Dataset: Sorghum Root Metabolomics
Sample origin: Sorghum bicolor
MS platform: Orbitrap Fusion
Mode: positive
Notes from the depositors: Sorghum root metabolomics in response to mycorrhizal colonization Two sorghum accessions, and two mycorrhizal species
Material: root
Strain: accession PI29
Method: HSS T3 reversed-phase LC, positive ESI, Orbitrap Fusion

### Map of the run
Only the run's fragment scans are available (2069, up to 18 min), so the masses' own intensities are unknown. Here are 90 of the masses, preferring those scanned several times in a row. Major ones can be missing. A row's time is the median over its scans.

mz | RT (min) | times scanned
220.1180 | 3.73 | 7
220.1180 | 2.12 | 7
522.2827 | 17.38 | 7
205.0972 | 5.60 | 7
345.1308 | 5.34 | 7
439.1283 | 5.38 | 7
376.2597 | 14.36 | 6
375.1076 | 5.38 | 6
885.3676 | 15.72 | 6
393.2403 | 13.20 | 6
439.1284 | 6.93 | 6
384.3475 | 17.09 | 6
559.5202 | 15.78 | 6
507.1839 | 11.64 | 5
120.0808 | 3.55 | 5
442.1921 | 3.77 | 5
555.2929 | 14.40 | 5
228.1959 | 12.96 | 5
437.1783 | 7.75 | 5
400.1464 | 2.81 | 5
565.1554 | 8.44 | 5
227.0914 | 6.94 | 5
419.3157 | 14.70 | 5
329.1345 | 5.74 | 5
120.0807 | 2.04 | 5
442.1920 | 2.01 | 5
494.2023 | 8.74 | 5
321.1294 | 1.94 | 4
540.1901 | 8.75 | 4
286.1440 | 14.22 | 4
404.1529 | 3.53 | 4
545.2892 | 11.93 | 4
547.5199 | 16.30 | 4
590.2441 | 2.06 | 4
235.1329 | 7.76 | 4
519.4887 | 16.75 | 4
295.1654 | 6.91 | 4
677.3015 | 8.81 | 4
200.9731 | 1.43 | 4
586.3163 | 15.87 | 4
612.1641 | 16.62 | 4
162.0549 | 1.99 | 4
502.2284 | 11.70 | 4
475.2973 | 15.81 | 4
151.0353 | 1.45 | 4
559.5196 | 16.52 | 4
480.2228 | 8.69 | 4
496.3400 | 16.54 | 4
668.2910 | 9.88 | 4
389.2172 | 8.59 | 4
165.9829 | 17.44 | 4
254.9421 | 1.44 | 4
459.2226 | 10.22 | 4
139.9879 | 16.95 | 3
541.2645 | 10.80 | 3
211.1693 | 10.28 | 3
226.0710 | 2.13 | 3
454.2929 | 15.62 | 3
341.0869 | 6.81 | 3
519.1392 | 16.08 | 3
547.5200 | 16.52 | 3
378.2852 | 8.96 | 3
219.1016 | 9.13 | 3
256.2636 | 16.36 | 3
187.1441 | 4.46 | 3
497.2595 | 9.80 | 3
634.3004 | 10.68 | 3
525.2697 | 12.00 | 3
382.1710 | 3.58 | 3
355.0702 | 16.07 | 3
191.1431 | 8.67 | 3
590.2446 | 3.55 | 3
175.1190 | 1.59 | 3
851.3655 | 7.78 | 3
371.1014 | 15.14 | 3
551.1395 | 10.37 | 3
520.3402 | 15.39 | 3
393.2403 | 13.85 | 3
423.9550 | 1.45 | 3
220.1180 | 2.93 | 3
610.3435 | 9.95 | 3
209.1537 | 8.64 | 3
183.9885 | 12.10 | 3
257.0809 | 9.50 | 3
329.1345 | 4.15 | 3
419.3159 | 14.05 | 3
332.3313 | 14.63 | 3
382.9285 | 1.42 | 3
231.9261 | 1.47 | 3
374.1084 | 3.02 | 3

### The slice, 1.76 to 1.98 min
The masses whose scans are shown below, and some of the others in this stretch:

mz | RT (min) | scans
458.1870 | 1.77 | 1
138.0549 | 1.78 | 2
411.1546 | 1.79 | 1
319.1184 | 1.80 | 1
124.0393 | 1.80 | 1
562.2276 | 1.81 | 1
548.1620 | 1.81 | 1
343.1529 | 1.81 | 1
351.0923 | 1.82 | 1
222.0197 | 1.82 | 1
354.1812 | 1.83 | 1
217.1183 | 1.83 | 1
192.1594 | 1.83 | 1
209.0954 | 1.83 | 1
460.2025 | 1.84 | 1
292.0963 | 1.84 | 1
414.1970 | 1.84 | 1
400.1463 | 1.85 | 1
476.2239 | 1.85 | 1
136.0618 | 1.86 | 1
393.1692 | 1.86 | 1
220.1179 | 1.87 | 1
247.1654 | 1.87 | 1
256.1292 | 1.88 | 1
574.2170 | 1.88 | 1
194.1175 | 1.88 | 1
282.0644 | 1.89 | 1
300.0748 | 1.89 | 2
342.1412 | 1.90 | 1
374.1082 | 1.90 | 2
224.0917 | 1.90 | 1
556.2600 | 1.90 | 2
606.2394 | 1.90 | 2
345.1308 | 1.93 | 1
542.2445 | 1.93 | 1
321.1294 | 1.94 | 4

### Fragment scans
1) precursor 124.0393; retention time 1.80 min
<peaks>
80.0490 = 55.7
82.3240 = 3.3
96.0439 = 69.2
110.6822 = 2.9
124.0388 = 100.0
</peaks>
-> Composition C6H6NO2+; not identified further. Possibly formed in the source.
Annotated peaks:
80.0490 C5H6N+ (loss of CO2)
96.0439 C5H6NO+ (loss of CO)
124.0388 C6H6NO2+ precursor

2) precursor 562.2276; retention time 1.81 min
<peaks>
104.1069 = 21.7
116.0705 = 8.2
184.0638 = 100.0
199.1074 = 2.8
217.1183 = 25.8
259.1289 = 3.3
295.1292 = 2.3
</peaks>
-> Fragments with one fitting formula: 116.0705 C5H10NO2+, 104.1069 C5H14NO+. Formula: undetermined. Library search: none.

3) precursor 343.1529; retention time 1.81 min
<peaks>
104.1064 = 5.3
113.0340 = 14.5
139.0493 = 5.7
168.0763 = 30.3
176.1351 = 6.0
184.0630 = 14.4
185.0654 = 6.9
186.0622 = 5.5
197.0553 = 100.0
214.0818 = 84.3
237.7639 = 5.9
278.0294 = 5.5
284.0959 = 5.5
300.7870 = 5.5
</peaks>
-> Fragments with one fitting formula: 168.0763 C7H10N3O2+, 139.0493 C6H7N2O2+, 113.0340 C4H5N2O2+, 104.1064 C5H14NO+. Ranked ion formulas (unconfirmed): C14H24N4O4P+, score 0.12. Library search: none.

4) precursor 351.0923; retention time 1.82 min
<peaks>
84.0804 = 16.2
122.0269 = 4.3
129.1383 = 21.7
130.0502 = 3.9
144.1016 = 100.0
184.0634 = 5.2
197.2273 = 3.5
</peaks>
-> Fragments with one fitting formula: 144.1016 C7H14NO2+, 129.1383 C7H17N2+, 84.0804 C5H10N+. Formula: undetermined. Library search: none.

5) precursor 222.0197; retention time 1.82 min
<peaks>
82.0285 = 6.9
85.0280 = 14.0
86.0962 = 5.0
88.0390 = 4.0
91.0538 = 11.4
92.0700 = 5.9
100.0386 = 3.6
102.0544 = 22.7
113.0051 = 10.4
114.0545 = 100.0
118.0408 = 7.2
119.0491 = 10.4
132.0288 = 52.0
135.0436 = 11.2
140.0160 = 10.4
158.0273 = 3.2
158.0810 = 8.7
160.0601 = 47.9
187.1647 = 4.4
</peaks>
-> Fragments with one fitting formula: 91.0538 C7H7+, 82.0285 C4H4NO+. Formula: undetermined. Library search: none.

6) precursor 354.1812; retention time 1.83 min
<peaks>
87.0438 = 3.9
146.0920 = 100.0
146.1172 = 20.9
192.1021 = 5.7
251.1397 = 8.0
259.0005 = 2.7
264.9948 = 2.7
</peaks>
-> Ranked ion formulas (unconfirmed): C20H24N3O3+, score 0.72. Top candidate: [M+H]+ of C20H23N3O3. If C20H24N3O3+: peaks explained: 192.1021 C11H14NO2+, 146.1172 C7H16NO2+, 146.0920 C5H12N3O2+. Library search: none.

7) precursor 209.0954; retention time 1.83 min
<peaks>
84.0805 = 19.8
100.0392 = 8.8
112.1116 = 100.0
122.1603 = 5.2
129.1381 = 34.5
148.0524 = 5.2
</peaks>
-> Tentative composition C7H17N2O3S+.
Annotated peaks:
84.0805 C5H10N+ (loss of C2H7NO3S)
100.0392 C4H6NO2+
112.1116 C7H14N+ (loss of H3NO3S)
129.1381 C7H17N2+ (loss of SO3)

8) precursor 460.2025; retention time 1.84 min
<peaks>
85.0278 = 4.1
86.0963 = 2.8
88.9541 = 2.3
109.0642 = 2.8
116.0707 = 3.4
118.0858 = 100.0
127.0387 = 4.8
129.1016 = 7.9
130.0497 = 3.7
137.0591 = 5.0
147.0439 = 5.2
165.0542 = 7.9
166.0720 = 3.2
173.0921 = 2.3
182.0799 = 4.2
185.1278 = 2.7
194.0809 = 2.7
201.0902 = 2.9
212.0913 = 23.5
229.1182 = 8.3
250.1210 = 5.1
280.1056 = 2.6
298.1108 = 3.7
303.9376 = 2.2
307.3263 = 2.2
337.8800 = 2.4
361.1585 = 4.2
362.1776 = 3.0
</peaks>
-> Tentative composition C17H34NO13+. This ion alone may not settle the call.
Annotated peaks:
85.0278 C4H5O2+
118.0858 C5H12NO2+
127.0387 C6H7O3+
137.0591 C8H9O2+
147.0439 C9H7O2+
165.0542 C9H9O3+
182.0799 C9H12NO3+
212.0913 C10H14NO4+

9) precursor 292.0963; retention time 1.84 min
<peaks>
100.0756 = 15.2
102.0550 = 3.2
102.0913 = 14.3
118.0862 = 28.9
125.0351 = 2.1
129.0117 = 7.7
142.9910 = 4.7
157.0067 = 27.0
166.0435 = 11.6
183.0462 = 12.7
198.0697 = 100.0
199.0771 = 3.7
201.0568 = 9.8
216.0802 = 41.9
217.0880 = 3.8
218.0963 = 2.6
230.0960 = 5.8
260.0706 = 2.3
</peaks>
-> Tentative composition C10H18N3O5S+.
Annotated peaks:
100.0756 C5H10NO+ (loss of C5H8N2O4S)
102.0913 C5H12NO+ (loss of C5H6N2O4S)
118.0862 C5H12NO2+ (loss of C5H6N2O3S)
129.0117 C4H5N2OS+ (loss of C6H13NO4)
142.9910 C4H3N2O2S+ (loss of C6H15NO3)
157.0067 C5H5N2O2S+ (loss of C5H13NO3)
166.0435 C7H8N3S+
183.0462 C9H11O2S+ (loss of CH7N3O3)
198.0697 C8H12N3OS+ (loss of C2H6O4)
201.0568 C9H13O3S+ (loss of CH5N3O2)
216.0802 C8H14N3O2S+ (loss of C2H4O3)
230.0960 C9H16N3O2S+ (loss of CH2O3)
Chance of each structure for C10H17N3O5S [M+H]+:
COS(=O)c1ncc(C(O)C(C(=O)[O-])[N+](C)(C)C)[nH]1 (in silico): 0.12
something else: 0.88

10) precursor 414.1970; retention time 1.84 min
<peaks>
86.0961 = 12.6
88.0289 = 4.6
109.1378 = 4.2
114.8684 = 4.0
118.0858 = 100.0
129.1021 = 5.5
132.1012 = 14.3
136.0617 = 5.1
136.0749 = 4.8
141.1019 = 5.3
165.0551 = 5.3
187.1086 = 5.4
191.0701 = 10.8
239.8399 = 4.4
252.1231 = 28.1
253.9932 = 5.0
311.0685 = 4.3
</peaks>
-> Fragments with one fitting formula: 141.1019 C7H13N2O+, 136.0617 C5H6N5+, 132.1012 C6H14NO2+, 129.1021 C6H13N2O+, 118.0858 C5H12NO2+, 86.0961 C5H12N+. Formula: undetermined. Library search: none.

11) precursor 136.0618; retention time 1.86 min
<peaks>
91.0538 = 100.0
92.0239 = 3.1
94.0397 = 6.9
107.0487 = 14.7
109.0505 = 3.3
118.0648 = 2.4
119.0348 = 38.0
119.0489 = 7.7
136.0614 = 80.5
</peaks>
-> Composition C5H6N5+; not identified further.

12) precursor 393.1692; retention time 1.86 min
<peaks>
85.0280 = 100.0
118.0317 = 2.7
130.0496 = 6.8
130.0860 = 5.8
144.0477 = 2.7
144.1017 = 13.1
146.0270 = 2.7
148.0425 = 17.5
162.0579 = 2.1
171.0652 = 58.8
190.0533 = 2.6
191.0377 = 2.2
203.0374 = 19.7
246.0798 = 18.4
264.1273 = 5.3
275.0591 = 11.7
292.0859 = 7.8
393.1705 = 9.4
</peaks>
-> C16H29N2O7S+; most likely C16H28N2O7S as [M+H]+. No structure assigned.
Annotated peaks:
85.0280 C4H5O2+
130.0496 C5H8NO3+
130.0860 C6H12NO2+
144.1017 C7H14NO2+
148.0425 C5H10NO2S+
171.0652 C8H11O4+
203.0374 C8H11O4S+ (loss of C8H18N2O3)
393.1705 C16H29N2O7S+ precursor
Chance of each structure for C16H28N2O7S [M+H]+:
CC(=O)NC(CSC(C)CC(=O)OC(CC(=O)[O-])C[N+](C)(C)C)C(=O)O (in silico): 0.15
CC(=O)NC(CSCC(C)C(=O)OC(CC(=O)[O-])C[N+](C)(C)C)C(=O)O (in silico): 0.04
something else: 0.81

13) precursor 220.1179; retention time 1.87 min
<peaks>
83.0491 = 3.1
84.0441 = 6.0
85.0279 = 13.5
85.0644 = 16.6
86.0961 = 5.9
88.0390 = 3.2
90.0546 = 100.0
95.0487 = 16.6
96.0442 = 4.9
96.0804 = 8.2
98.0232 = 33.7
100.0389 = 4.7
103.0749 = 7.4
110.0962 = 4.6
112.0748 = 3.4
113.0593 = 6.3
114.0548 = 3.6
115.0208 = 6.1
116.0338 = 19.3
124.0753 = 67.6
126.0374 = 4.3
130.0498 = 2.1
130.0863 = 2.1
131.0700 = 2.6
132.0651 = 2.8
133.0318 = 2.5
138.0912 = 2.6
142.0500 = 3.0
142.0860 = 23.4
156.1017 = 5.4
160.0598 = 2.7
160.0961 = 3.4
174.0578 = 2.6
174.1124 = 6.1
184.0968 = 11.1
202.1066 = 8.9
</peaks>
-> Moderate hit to pantothenic acid, CC(C)(CO)C(O)C(=O)NCCC(=O)O; C9H17NO5 as [M+H]+. The formula is firmer than the structure.
Annotated peaks:
85.0644 C5H9O+ (loss of C4H9NO4)
90.0546 C3H8NO2+ (loss of C6H10O3)
95.0487 C6H7O+
98.0232 C4H4NO2+
116.0338 C4H6NO3+ (loss of C5H12O2)
124.0753 C7H10NO+
142.0860 C7H12NO2+ (loss of C2H6O3)
184.0968 C9H14NO3+ (loss of 2 H2O)
202.1066 C9H16NO4+ (loss of H2O)

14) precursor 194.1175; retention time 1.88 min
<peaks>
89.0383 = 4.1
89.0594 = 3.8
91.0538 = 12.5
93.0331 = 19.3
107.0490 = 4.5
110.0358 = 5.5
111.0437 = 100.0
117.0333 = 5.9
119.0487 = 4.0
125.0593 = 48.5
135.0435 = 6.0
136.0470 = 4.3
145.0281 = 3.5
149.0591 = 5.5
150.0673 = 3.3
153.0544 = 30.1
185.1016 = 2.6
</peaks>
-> Composition C11H16NO2+; not identified further.
Annotated peaks:
89.0383 C7H5+ (loss of C4H11NO2)
91.0538 C7H7+ (loss of C4H9NO2)
93.0331 C6H5O+ (loss of C5H11NO)
107.0490 C7H7O+ (loss of C4H9NO)
111.0437 C6H7O2+ (loss of C5H9N)
117.0333 C8H5O+
119.0487 C8H7O+ (loss of C3H9NO)
125.0593 C7H9O2+ (loss of C4H7N)
135.0435 C8H7O2+ (loss of C3H9N)
149.0591 C9H9O2+ (loss of C2H7N)

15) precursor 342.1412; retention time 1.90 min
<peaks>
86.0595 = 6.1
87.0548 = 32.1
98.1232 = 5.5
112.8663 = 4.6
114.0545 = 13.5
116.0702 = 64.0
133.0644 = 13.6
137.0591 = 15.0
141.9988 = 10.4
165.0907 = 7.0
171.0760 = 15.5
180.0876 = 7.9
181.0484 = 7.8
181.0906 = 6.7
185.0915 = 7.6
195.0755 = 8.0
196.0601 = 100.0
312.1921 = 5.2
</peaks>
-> Ranked ion formulas (unconfirmed): C13H20N5O6+, score 0.62. Top candidate: [M+H]+ of C13H19N5O6. If C13H20N5O6+: assigned product ions: 196.0601 C9H10NO4+, 195.0755 C9H11N2O3+, 185.0915 C8H13N2O3+, 181.0484 C9H9O4+, 180.0876 C7H10N5O+, 171.0760 C7H11N2O3+, 165.0907 C10H13O2+, 137.0591 C8H9O2+, 133.0644 C9H9O+, 116.0702 C5H10NO2+, 114.0545 C5H8NO2+, 87.0548 C3H7N2O+, 86.0595 C4H8NO+. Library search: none.

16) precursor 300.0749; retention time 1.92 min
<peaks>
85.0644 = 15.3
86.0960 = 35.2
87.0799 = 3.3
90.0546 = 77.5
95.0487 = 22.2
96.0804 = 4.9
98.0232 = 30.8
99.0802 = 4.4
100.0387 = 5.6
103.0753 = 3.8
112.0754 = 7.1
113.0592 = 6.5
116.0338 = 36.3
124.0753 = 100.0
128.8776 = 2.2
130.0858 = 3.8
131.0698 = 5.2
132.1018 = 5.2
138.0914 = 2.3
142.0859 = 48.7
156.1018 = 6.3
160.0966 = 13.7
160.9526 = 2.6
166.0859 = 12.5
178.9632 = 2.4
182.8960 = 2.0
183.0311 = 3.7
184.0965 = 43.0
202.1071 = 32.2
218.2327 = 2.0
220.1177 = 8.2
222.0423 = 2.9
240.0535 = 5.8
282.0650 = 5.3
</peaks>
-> C9H18NO8S+; most likely C9H17NO8S as [M+H]+. No structure assigned.
Annotated peaks:
85.0644 C5H9O+
86.0960 C5H12N+
90.0546 C3H8NO2+
95.0487 C6H7O+
96.0804 C6H10N+
98.0232 C4H4NO2+
99.0802 C6H11O+
100.0387 C4H6NO2+
112.0754 C6H10NO+ (loss of C3H8O7S)
113.0592 C6H9O2+ (loss of C3H9NO6S)
116.0338 C4H6NO3+ (loss of C5H12O5S)
124.0753 C7H10NO+
131.0698 C6H11O3+ (loss of C3H7NO5S)
132.1018 C6H14NO2+ (loss of C3H4O6S)
142.0859 C7H12NO2+ (loss of C2H6O6S)
156.1018 C8H14NO2+ (loss of CH4O6S)
160.0966 C7H14NO3+ (loss of C2H4O5S)
202.1071 C9H16NO4+ (loss of H2O4S)
220.1177 C9H18NO5+ (loss of SO3)
240.0535 C7H14NO6S+ (loss of C2H4O2)
Chance of each structure for C9H17NO8S [M+H]+:
CC(C)(COS(=O)(=O)O)C(O)C(=O)NCCC(=O)O (in silico): 0.14
CC(C)(CO)C(OS(=O)(=O)O)C(=O)NCCC(=O)O (in silico): 0.04
CC(C)(CO)C(O)C(=O)NCCC(=O)OS(=O)(=O)O: 0.03
something else: 0.79

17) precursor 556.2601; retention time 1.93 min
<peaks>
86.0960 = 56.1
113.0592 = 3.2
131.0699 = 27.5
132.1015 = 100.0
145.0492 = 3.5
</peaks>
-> Tentative composition C23H42NO14+.
Annotated peaks:
86.0960 C5H12N+
131.0699 C6H11O3+
132.1015 C6H14NO2+

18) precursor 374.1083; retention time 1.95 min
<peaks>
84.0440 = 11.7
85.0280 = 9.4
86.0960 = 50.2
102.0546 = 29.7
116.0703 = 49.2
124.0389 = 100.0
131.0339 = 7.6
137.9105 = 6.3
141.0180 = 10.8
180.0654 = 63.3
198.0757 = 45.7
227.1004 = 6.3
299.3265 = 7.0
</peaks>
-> Composition C15H20NO10+; not identified further.
Annotated peaks:
84.0440 C4H6NO+
85.0280 C4H5O2+
86.0960 C5H12N+
102.0546 C4H8NO2+
116.0703 C5H10NO2+
124.0389 C6H6NO2+
131.0339 C5H7O4+
141.0180 C6H5O4+
180.0654 C9H10NO3+ (loss of C6H10O7)
198.0757 C9H12NO4+ (loss of C6H8O6)

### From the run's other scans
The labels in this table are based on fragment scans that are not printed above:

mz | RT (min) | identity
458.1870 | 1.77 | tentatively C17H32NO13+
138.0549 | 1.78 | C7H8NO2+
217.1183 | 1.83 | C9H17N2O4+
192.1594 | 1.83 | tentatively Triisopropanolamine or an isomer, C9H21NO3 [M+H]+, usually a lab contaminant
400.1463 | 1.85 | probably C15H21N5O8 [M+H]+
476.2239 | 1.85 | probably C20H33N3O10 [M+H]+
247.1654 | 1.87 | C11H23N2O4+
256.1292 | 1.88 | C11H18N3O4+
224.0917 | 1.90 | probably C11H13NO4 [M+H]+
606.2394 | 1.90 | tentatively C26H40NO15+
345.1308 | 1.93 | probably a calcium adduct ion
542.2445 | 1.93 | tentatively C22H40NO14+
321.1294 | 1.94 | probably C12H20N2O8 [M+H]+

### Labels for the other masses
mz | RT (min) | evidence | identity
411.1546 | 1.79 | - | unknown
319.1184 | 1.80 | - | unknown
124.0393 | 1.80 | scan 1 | C6H6NO2+
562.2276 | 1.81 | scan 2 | unknown
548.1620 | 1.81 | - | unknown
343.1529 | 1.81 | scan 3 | unknown
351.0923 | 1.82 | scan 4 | unknown
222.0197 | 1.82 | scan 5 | unknown
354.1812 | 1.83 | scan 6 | unknown
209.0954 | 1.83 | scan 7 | tentatively C7H17N2O3S+
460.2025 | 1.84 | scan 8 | tentatively C17H34NO13+
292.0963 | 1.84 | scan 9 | tentatively C10H18N3O5S+
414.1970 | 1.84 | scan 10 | unknown
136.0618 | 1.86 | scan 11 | probably C5H6N5+
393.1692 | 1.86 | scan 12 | probably C16H28N2O7S [M+H]+
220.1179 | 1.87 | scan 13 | tentatively pantothenic acid or an isomer, C9H17NO5 [M+H]+
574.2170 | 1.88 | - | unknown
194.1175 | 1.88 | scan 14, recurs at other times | C11H16NO2+ (perhaps background, or a peak's tail)
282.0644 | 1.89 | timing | probably [M+H-H2O]+ of the molecule that gives 300.0748 (C9H17NO8S)
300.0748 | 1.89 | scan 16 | probably C9H17NO8S [M+H]+
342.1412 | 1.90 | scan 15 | unknown
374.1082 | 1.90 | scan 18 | C15H20NO10+
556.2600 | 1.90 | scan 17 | tentatively C23H42NO14+

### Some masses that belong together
- At 1.89 min, 2 masses probably come from one molecule, C9H17NO8S: 300.0748 [M+H]+ and 282.0644 [M+H-H2O]+.